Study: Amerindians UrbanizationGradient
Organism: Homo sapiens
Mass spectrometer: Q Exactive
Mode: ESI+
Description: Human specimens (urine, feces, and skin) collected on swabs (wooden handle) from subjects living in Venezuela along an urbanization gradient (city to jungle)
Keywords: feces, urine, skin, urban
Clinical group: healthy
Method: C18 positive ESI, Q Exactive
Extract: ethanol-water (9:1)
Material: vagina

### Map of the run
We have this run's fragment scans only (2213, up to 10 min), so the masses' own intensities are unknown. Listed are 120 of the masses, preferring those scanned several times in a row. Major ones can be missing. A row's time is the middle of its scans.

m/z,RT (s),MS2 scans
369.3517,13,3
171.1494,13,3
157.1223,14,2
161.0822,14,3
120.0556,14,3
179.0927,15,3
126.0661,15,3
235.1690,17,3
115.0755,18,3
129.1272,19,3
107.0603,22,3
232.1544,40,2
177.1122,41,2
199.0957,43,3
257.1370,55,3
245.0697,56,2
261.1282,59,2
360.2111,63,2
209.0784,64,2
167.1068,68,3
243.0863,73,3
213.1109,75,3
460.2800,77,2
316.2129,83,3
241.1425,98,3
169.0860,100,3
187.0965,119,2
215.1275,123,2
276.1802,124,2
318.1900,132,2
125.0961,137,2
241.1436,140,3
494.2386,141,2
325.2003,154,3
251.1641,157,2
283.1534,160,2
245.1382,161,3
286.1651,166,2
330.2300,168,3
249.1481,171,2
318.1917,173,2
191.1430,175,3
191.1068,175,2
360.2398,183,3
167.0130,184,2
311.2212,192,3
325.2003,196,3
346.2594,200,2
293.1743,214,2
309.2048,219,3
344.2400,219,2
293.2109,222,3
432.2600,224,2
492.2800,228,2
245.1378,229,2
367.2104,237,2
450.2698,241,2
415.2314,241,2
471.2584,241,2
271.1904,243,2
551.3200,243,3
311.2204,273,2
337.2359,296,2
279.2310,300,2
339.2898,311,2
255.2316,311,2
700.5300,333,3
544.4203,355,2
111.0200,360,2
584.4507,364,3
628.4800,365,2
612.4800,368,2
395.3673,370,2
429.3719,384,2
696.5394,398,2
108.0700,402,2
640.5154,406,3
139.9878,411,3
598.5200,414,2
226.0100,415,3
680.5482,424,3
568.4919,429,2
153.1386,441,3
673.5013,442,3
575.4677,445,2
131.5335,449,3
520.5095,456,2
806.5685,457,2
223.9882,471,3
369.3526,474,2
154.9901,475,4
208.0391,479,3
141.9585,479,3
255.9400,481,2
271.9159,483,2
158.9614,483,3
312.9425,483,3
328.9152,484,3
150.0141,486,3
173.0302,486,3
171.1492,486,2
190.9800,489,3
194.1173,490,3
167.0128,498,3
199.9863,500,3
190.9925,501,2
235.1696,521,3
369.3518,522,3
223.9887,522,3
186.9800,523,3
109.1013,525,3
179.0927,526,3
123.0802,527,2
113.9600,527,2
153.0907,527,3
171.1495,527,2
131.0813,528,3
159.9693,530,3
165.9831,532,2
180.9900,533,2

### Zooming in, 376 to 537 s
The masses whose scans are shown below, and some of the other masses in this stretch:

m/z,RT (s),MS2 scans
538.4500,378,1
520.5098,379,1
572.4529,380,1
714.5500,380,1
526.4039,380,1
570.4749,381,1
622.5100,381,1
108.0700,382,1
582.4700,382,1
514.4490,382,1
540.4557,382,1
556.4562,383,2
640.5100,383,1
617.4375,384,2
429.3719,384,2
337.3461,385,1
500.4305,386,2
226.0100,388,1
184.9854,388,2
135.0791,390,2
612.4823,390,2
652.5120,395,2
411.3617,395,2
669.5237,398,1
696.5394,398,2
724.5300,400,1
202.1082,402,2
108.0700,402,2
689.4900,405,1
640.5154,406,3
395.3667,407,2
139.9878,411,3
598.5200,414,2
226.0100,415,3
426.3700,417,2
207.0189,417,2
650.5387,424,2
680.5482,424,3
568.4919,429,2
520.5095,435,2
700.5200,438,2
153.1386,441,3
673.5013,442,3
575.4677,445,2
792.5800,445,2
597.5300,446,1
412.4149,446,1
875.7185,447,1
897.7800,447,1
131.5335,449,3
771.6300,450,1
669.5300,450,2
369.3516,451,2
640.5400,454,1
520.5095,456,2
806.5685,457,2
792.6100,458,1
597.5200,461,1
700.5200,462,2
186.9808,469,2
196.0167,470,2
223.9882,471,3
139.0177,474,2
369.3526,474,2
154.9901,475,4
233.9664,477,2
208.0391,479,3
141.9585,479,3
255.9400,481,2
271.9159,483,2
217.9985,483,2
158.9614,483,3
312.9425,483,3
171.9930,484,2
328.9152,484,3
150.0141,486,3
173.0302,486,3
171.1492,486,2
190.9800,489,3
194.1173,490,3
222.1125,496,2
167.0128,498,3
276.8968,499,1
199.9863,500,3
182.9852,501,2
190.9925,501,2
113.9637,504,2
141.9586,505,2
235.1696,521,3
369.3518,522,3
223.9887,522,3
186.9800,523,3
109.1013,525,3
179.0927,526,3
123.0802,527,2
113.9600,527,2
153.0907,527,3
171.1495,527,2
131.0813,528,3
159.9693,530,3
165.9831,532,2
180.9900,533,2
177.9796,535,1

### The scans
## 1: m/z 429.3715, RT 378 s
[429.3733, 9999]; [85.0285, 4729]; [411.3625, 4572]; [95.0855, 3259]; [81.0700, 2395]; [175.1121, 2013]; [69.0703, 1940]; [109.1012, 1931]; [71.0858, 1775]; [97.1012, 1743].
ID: Tentatively CCC(CCC(C)C1CCC2C3C(=O)C=C4CC(O)CCC4(C)C3CCC12C)C(C)C or a related isomer (C29H48O2, [M+H]+).
Peaks:
  429.3733 = C29H49O2+ (precursor)
  411.3625 = C29H47O+ loss of H2O
  175.1121 = C12H15O+
  109.1012 = C8H13+
  97.1012 = C7H13+
  95.0855 = C7H11+
  85.0285 = C4H5O2+
  81.0700 = C6H9+
  71.0858 = C5H11+
  69.0703 = C5H9+
Ranked candidates for C29H48O2 [M+H]+:
  CCC(CCC(C)C1CCC2C3C(=O)C=C4CC(O)CCC4(C)C3CCC12C)C(C)C 39%
  Stigmastane-3,6-dione, CCC(CCC(C)C1CCC2C3CC(=O)C4CC(=O)CCC4(C)C3CCC12C)C(C)C 8%
  CCC(CCC(C)C1CCC2C3C(C=O)=C4CC(O)CCC4(C)C3CCC12C)C(C)C 4%
  CCC(CCC(C)C1CCC2C3C(=O)C(=O)C4CCCCC4(C)C3CCC12C)C(C)C 3%
  none of these 46%

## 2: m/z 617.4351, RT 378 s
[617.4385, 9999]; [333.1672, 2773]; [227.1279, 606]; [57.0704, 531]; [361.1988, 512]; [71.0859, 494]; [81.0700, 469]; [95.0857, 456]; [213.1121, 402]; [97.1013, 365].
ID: Ion formula probably C35H62NaO7+. A better scan would help confirm this.
Peaks:
  617.4385 = C35H62NaO7+ (precursor)
  361.1988 = C19H30NaO5+
  333.1672 = C17H26NaO5+
  227.1279 = C12H19O4+
  213.1121 = C11H17O4+
  97.1013 = C7H13+
  95.0857 = C7H11+
  81.0700 = C6H9+
  71.0859 = C5H11+
  57.0704 = C4H9+

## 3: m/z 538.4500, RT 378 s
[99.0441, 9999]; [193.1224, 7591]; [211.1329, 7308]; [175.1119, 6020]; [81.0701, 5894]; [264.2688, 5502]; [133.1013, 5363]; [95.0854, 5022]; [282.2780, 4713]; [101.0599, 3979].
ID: Ion formula probably C32H60NO5+. A better scan would help confirm this.
Peaks:
  282.2780 = C18H36NO+
  264.2688 = C18H34N+
  211.1329 = C12H19O3+
  193.1224 = C12H17O2+
  175.1119 = C12H15O+
  101.0599 = C5H9O2+
  99.0441 = C5H7O2+
  95.0854 = C7H11+
  81.0701 = C6H9+

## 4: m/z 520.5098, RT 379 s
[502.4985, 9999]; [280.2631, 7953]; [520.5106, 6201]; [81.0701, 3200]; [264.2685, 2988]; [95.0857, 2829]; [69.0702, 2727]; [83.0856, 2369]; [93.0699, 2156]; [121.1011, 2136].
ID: Ion formula probably C34H66NO2+.
Peaks:
  520.5106 = C34H66NO2+ (precursor)
  502.4985 = C34H64NO+ loss of H2O
  280.2631 = C18H34NO+
  264.2685 = C18H34N+
  95.0857 = C7H11+
  93.0699 = C7H9+
  83.0856 = C6H11+
  81.0701 = C6H9+
  69.0702 = C5H9+

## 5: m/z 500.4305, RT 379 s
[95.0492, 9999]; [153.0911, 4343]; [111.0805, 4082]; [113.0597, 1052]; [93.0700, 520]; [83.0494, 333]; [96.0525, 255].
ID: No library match. Ranked ion formulas (unconfirmed): C29H58NO5+, score 0.83. Under C29H58NO5+: assigned ions: 153.0911 C9H13O2+, 113.0597 C6H9O2+, 111.0805 C7H11O+, 95.0492 C6H7O+, 93.0700 C7H9+.

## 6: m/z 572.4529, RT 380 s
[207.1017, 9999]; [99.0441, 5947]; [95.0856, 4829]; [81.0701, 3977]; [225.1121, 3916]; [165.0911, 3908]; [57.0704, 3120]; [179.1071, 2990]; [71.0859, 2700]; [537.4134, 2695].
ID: Ion formula probably C32H62NO7+.
Peaks:
  537.4134 = C32H57O6+ loss of H2O + NH3
  225.1121 = C12H17O4+
  207.1017 = C12H15O3+
  179.1071 = C11H15O2+
  165.0911 = C10H13O2+
  99.0441 = C5H7O2+
  95.0856 = C7H11+
  81.0701 = C6H9+
  71.0859 = C5H11+
  57.0704 = C4H9+

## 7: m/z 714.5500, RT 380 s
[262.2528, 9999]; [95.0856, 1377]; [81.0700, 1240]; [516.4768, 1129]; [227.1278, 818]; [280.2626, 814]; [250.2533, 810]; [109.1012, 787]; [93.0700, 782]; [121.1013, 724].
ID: A weak lead: HexCer 34:2;O3, C40H75NO9, [M+H]+.
Peaks:
  516.4768 = C34H62NO2+ loss of C6H14O7
  280.2626 = C18H34NO+
  262.2528 = C18H32N+
  250.2533 = C17H32N+
  227.1278 = C12H19O4+
  109.1012 = C8H13+
  95.0856 = C7H11+
  93.0700 = C7H9+
  81.0700 = C6H9+

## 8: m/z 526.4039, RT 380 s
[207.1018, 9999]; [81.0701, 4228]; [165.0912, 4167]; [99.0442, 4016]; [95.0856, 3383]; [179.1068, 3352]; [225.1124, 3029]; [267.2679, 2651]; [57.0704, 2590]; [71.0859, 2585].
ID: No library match. No formula scored well. By mass alone: 95.0856 C7H11+, 81.0701 C6H9+, 71.0859 C5H11+, 57.0704 C4H9+.

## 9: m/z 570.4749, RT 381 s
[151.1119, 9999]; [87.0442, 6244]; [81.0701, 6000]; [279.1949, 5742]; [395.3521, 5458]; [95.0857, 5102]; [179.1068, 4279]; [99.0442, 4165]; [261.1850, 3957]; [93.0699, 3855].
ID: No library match. Ranked ion formulas (unconfirmed): C33H64NO6+, score 0.51. Top candidate: [M+NH4]+ of C33H60O6. Under C33H64NO6+: assigned product ions: 395.3521 C25H47O3+, 279.1949 C17H27O3+, 261.1850 C17H25O2+, 179.1068 C11H15O2+, 151.1119 C10H15O+, 99.0442 C5H7O2+, 95.0857 C7H11+, 93.0699 C7H9+, 87.0442 C4H7O2+, 81.0701 C6H9+.

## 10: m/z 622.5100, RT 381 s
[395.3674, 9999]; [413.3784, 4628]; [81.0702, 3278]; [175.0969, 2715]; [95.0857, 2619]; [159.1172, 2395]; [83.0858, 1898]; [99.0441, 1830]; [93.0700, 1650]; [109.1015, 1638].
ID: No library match. No formula scored well. By mass alone: 159.1172 C12H15+, 109.1015 C8H13+, 95.0857 C7H11+, 93.0700 C7H9+, 83.0858 C6H11+, 81.0702 C6H9+.

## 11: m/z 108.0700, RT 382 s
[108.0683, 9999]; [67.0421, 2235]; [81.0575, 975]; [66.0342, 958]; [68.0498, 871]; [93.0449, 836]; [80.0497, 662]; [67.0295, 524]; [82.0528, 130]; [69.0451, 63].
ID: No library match. No formula scored well. By mass alone: 80.0497 C5H6N+, 68.0498 C4H6N+, 67.0295 C3H3N2+, 66.0342 C4H4N+.

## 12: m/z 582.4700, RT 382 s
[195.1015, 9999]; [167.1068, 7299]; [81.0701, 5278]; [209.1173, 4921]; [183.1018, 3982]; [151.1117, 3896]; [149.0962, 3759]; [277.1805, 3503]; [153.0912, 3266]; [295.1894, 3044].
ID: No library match. Ranked ion formulas (unconfirmed): C34H64NO6+, score 0.36. By mass alone: 81.0701 C6H9+.

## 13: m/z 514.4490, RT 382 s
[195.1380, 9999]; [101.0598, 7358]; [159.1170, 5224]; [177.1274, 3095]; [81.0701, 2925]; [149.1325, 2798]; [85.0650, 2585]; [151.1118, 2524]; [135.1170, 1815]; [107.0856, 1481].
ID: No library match. Ranked ion formulas (unconfirmed): C30H60NO5+, score 0.43. By mass alone: 159.1170 C12H15+, 149.1325 C11H17+, 135.1170 C10H15+, 107.0856 C8H11+, 81.0701 C6H9+.

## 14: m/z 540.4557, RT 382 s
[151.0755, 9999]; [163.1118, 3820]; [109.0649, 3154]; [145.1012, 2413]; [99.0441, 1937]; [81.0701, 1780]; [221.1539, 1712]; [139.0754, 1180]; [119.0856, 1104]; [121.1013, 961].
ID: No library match. No formula scored well. By mass alone: 145.1012 C11H13+, 119.0856 C9H11+, 81.0701 C6H9+.

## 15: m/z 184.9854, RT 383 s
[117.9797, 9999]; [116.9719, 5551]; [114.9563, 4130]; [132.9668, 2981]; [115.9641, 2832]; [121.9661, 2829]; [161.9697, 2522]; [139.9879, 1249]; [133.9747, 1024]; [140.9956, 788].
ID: Reads as inorganic or metal-containing ion.

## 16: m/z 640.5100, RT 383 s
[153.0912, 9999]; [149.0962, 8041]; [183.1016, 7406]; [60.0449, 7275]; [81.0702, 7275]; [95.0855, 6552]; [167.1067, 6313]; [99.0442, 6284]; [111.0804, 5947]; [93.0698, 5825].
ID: Ion formula probably C37H70NO7+. A better scan would help confirm this.
Peaks:
  183.1016 = C10H15O3+
  167.1067 = C10H15O2+
  153.0912 = C9H13O2+
  111.0804 = C7H11O+
  99.0442 = C5H7O2+
  95.0855 = C7H11+
  93.0698 = C7H9+
  81.0702 = C6H9+

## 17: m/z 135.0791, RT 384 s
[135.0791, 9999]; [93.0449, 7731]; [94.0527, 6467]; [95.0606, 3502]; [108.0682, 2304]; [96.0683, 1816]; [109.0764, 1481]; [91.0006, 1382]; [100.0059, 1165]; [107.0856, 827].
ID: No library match. No formula scored well. Precursor loses HCN to 108.0682. By mass alone: 107.0856 C8H11+, 95.0606 C5H7N2+.

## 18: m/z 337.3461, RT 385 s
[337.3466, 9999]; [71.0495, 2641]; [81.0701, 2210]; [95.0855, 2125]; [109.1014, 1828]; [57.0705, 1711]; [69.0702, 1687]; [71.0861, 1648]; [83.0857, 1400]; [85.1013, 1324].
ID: Ion formula C23H45O+; adduct and structure open.
Peaks:
  337.3466 = C23H45O+ (precursor)
  109.1014 = C8H13+
  95.0855 = C7H11+
  85.1013 = C6H13+
  83.0857 = C6H11+
  81.0701 = C6H9+
  71.0861 = C5H11+
  71.0495 = C4H7O+
  69.0702 = C5H9+
  57.0705 = C4H9+
Ranked candidates for C23H46O2 [M+H-H2O]+:
  6-Hydroxy-4-tricosanone, CCCCCCCCCCCCCCCCCC(O)CC(=O)CCC 11%
  CCCCCCCCCCCCCCCCCCCC(=O)CCCO (in silico) 4%
  none of these 85%

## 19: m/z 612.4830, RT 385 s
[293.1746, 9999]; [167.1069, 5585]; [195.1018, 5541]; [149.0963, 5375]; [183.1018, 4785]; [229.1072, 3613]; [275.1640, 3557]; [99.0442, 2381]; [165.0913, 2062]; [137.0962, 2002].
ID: Ion formula probably C35H66NO7+.
Peaks:
  293.1746 = C17H25O4+
  275.1640 = C17H23O3+
  229.1072 = C11H17O5+
  195.1018 = C11H15O3+
  183.1018 = C10H15O3+
  167.1069 = C10H15O2+
  165.0913 = C10H13O2+
  137.0962 = C9H13O+
  99.0442 = C5H7O2+

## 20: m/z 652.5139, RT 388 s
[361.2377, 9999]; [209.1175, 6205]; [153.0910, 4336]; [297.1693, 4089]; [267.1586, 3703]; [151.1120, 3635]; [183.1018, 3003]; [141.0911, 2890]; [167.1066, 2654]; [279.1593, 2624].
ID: Likely formula C38H66O7 ([M+NH4]+, ion C38H70NO7+).
Peaks:
  297.1693 = C16H25O5+
  279.1593 = C16H23O4+
  267.1586 = C15H23O4+
  209.1175 = C12H17O3+
  183.1018 = C10H15O3+
  167.1066 = C10H15O2+
  153.0910 = C9H13O2+
  151.1120 = C10H15O+
  141.0911 = C8H13O2+

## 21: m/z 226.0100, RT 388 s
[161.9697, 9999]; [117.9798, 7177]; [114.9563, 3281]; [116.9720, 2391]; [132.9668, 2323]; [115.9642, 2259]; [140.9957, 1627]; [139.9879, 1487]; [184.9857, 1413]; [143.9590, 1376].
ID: Reads as inorganic or metal-containing ion.

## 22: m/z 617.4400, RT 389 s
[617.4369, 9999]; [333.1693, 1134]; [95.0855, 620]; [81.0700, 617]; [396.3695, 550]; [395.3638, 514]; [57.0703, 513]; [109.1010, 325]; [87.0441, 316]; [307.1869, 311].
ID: Ion formula probably C35H62NaO7+. A better scan would help confirm this.
Peaks:
  617.4369 = C35H62NaO7+ (precursor)
  307.1869 = C16H28NaO4+
  109.1010 = C8H13+
  95.0855 = C7H11+
  87.0441 = C4H7O2+
  81.0700 = C6H9+
  57.0703 = C4H9+

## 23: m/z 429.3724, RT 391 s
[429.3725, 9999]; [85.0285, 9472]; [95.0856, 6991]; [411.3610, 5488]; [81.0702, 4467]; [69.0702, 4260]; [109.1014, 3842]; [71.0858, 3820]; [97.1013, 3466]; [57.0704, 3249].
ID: Tentatively CCC(CCC(C)C1CCC2C3C(=O)C=C4CC(O)CCC4(C)C3CCC12C)C(C)C or a related isomer (C29H48O2, [M+H]+). Class: Steroids and steroid derivatives.
Peaks:
  429.3725 = C29H49O2+ (precursor)
  411.3610 = C29H47O+ loss of H2O
  109.1014 = C8H13+
  97.1013 = C7H13+
  95.0856 = C7H11+
  85.0285 = C4H5O2+
  81.0702 = C6H9+
  71.0858 = C5H11+
  69.0702 = C5H9+
  57.0704 = C4H9+
Ranked candidates for C29H48O2 [M+H]+:
  CCC(CCC(C)C1CCC2C3C(=O)C=C4CC(O)CCC4(C)C3CCC12C)C(C)C 39%
  Stigmastane-3,6-dione, CCC(CCC(C)C1CCC2C3CC(=O)C4CC(=O)CCC4(C)C3CCC12C)C(C)C 8%
  CCC(CCC(C)C1CCC2C3C(C=O)=C4CC(O)CCC4(C)C3CCC12C)C(C)C 4%
  CCC(CCC(C)C1CCC2C3C(=O)C(=O)C4CCCCC4(C)C3CCC12C)C(C)C 3%
  none of these 46%

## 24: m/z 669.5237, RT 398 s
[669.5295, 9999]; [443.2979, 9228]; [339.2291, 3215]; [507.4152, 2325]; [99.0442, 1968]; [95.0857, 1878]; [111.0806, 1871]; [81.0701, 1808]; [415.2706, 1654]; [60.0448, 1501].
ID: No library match. No formula scored well. By mass alone: 95.0857 C7H11+, 81.0701 C6H9+, 60.0448 C2H6NO+.

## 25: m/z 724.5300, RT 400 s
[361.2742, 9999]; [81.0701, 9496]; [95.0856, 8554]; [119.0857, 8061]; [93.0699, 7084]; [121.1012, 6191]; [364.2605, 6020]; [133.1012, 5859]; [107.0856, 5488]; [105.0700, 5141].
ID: Ion formula probably C41H75NO7P+.
Peaks:
  364.2605 = C18H39NO4P+
  361.2742 = C23H37O3+
  119.0857 = C9H11+
  107.0856 = C8H11+
  105.0700 = C8H9+
  95.0856 = C7H11+
  93.0699 = C7H9+
  81.0701 = C6H9+

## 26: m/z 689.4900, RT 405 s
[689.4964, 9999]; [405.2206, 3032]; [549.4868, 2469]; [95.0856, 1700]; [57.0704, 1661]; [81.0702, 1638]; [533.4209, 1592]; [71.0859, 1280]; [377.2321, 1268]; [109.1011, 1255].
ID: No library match. Ranked ion formulas (unconfirmed): C41H70O6P+, score 0.29. By mass alone: 109.1011 C8H13+, 95.0856 C7H11+, 81.0702 C6H9+, 71.0859 C5H11+, 57.0704 C4H9+.

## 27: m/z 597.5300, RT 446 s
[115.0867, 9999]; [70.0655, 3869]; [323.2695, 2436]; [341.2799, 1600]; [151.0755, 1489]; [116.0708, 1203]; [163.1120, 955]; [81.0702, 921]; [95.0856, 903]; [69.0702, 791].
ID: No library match. Ranked ion formulas (unconfirmed): C34H69N4O4+, score 0.13. By mass alone: 116.0708 C5H10NO2+, 115.0867 C5H11N2O+, 95.0856 C7H11+, 81.0702 C6H9+, 70.0655 C4H8N+, 69.0702 C5H9+. Possible markers: 70.0655 (proline immonium).

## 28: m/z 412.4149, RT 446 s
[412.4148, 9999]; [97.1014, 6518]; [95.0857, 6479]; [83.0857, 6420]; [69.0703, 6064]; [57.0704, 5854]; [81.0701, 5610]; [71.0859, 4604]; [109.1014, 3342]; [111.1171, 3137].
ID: Ion formula probably C26H54NO2+.
Peaks:
  412.4148 = C26H54NO2+ (precursor)
  111.1171 = C8H15+
  109.1014 = C8H13+
  97.1014 = C7H13+
  95.0857 = C7H11+
  83.0857 = C6H11+
  81.0701 = C6H9+
  71.0859 = C5H11+
  69.0703 = C5H9+
  57.0704 = C4H9+

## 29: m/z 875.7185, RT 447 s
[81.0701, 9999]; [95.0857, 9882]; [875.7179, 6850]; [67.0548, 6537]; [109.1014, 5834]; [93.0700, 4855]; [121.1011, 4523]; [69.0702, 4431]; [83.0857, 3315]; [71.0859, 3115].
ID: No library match. No formula scored well. By mass alone: 109.1014 C8H13+, 95.0857 C7H11+, 93.0700 C7H9+, 83.0857 C6H11+, 81.0701 C6H9+, 71.0859 C5H11+, 69.0702 C5H9+, 67.0548 C5H7+.

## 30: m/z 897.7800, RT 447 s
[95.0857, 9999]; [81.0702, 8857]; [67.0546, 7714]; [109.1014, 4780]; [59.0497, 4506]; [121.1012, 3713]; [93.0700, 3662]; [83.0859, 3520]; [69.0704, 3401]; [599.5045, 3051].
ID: Ion formula probably C57H102NO6+.

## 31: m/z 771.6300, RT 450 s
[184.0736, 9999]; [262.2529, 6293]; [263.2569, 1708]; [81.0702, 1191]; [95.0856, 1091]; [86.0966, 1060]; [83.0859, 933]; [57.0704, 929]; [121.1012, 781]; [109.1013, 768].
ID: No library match. No formula scored well. By mass alone: 109.1013 C8H13+, 95.0856 C7H11+, 86.0966 C5H12N+, 83.0859 C6H11+, 81.0702 C6H9+, 57.0704 C4H9+.

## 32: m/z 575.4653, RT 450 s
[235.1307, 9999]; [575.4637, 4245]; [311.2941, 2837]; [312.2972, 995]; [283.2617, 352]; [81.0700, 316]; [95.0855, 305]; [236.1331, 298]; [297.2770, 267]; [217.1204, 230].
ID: Ion formula probably C34H64NaO5+. Another ion of the same compound would help confirm this.
Peaks:
  575.4637 = C34H64NaO5+ (precursor)
  311.2941 = C20H39O2+
  235.1307 = C12H20NaO3+

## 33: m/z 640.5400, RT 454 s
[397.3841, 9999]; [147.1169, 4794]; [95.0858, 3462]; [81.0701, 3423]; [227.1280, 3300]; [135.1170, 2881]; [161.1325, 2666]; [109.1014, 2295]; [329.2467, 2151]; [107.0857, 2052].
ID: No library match. No formula scored well. By mass alone: 161.1325 C12H17+, 147.1169 C11H15+, 135.1170 C10H15+, 109.1014 C8H13+, 107.0857 C8H11+, 95.0858 C7H11+, 81.0701 C6H9+.

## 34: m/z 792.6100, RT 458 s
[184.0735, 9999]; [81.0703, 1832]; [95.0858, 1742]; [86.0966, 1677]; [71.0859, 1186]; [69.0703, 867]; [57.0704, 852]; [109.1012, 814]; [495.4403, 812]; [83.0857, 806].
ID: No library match. No formula scored well. By mass alone: 109.1012 C8H13+, 95.0858 C7H11+, 86.0966 C5H12N+, 83.0857 C6H11+, 81.0703 C6H9+, 71.0859 C5H11+, 69.0703 C5H9+, 57.0704 C4H9+.

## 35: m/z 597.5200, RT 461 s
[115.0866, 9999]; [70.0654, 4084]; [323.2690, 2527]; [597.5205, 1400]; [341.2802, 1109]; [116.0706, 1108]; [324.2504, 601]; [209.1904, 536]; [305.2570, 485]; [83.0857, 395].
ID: Likely formula C35H68N2O5 ([M+H]+, ion C35H69N2O5+). Class: Carboxylic acids and derivatives.
Peaks:
  597.5205 = C35H69N2O5+ (precursor)
  341.2802 = C19H37N2O3+
  323.2690 = C19H35N2O2+
  209.1904 = C14H25O+
  116.0706 = C5H10NO2+
  115.0866 = C5H11N2O+
  70.0654 = C4H8N+
Ranked candidates for C35H68N2O5 [M+H]+:
  CCCCCCCCCCCCCCCC(=O)OC(CCCCCCCCCCC)CC(=O)NC(CCCN)C(=O)O (in silico) 17%
  CCCCCCCCCCCCCCCC(=O)OC(CCCCCC)CCCCCCC(=O)NC(CCCN)C(=O)O 13%
  none of these 70%

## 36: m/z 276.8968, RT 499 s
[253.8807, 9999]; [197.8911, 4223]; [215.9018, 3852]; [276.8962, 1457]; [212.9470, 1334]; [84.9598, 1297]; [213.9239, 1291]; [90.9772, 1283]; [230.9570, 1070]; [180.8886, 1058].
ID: Reads as inorganic or metal-containing ion.

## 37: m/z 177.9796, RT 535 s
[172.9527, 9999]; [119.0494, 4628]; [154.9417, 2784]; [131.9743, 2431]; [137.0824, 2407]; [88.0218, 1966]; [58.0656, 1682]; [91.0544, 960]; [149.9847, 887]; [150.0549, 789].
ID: Likely iron adduct ion: FeC3H8NO4+.

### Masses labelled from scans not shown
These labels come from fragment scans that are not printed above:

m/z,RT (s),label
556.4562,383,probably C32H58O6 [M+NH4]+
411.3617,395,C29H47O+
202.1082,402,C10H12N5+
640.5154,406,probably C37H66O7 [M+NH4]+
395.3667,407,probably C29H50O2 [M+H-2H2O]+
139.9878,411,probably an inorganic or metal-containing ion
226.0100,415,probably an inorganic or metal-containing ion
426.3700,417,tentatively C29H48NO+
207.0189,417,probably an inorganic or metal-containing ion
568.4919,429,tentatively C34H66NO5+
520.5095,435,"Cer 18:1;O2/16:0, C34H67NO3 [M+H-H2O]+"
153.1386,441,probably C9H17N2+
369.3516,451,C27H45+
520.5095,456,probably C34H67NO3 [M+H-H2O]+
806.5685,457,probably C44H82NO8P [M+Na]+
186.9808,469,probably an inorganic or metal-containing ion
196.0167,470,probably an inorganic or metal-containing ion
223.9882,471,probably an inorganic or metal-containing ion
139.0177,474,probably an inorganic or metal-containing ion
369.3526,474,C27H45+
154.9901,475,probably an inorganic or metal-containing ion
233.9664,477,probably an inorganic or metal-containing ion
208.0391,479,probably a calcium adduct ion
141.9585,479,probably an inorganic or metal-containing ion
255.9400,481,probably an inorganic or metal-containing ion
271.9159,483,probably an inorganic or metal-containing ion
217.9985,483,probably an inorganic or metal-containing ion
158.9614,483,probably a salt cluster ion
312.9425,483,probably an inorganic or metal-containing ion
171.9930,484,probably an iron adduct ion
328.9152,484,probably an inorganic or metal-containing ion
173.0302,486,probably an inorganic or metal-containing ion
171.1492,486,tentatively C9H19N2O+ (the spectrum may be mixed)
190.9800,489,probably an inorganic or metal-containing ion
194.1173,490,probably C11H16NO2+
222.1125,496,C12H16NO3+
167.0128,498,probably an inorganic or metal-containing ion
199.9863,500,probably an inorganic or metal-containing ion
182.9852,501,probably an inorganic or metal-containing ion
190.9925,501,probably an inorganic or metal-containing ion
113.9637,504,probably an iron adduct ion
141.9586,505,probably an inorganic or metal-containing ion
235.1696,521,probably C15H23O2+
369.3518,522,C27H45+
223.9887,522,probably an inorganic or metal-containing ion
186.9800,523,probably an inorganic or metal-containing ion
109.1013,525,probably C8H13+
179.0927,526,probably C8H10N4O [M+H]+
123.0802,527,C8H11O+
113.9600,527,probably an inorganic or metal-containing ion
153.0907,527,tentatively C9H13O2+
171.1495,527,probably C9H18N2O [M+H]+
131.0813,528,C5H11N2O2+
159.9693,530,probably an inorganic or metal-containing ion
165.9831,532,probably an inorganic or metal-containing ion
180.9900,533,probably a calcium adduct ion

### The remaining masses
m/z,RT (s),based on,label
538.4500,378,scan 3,tentatively C32H60NO5+
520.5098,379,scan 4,tentatively C34H66NO2+
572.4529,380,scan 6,tentatively C32H62NO7+
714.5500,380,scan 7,"tentatively HexCer 34:2;O3, C40H75NO9 [M+H]+"
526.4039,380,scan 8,unknown
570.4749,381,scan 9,unknown
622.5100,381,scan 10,unknown
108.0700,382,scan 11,unknown
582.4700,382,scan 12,unknown
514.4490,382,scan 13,unknown
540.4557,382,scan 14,unknown
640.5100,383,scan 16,tentatively C37H70NO7+
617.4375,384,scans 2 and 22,tentatively C35H62NaO7+
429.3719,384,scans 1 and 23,"tentatively CCC(CCC(C)C1CCC2C3C(=O)C=C4CC(O)CCC4(C)C3CCC12C)C(C)C or an isomer, C29H48O2 [M+H]+"
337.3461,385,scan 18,C23H45O+
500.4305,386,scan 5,unknown
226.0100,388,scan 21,probably an inorganic or metal-containing ion
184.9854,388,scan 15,probably an inorganic or metal-containing ion
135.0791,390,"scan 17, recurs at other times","unknown (perhaps background, or a peak's tail)"
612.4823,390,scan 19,tentatively C35H66NO7+
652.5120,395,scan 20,probably C38H66O7 [M+NH4]+
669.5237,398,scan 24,unknown
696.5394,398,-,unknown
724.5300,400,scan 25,tentatively C41H75NO7P+
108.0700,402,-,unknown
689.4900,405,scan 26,unknown
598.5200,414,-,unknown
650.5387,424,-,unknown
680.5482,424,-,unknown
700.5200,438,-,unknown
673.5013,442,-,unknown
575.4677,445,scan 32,tentatively C34H64NaO5+
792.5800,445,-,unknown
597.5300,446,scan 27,unknown
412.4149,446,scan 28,tentatively C26H54NO2+
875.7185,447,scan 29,unknown
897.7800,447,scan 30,perhaps an isotope peak of C57H102NO6+
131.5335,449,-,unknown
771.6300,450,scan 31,unknown
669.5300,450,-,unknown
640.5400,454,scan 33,unknown
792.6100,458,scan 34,unknown
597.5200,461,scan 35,probably C35H68N2O5 [M+H]+
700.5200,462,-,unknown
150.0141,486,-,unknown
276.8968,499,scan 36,probably an inorganic or metal-containing ion
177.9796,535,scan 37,probably an iron adduct ion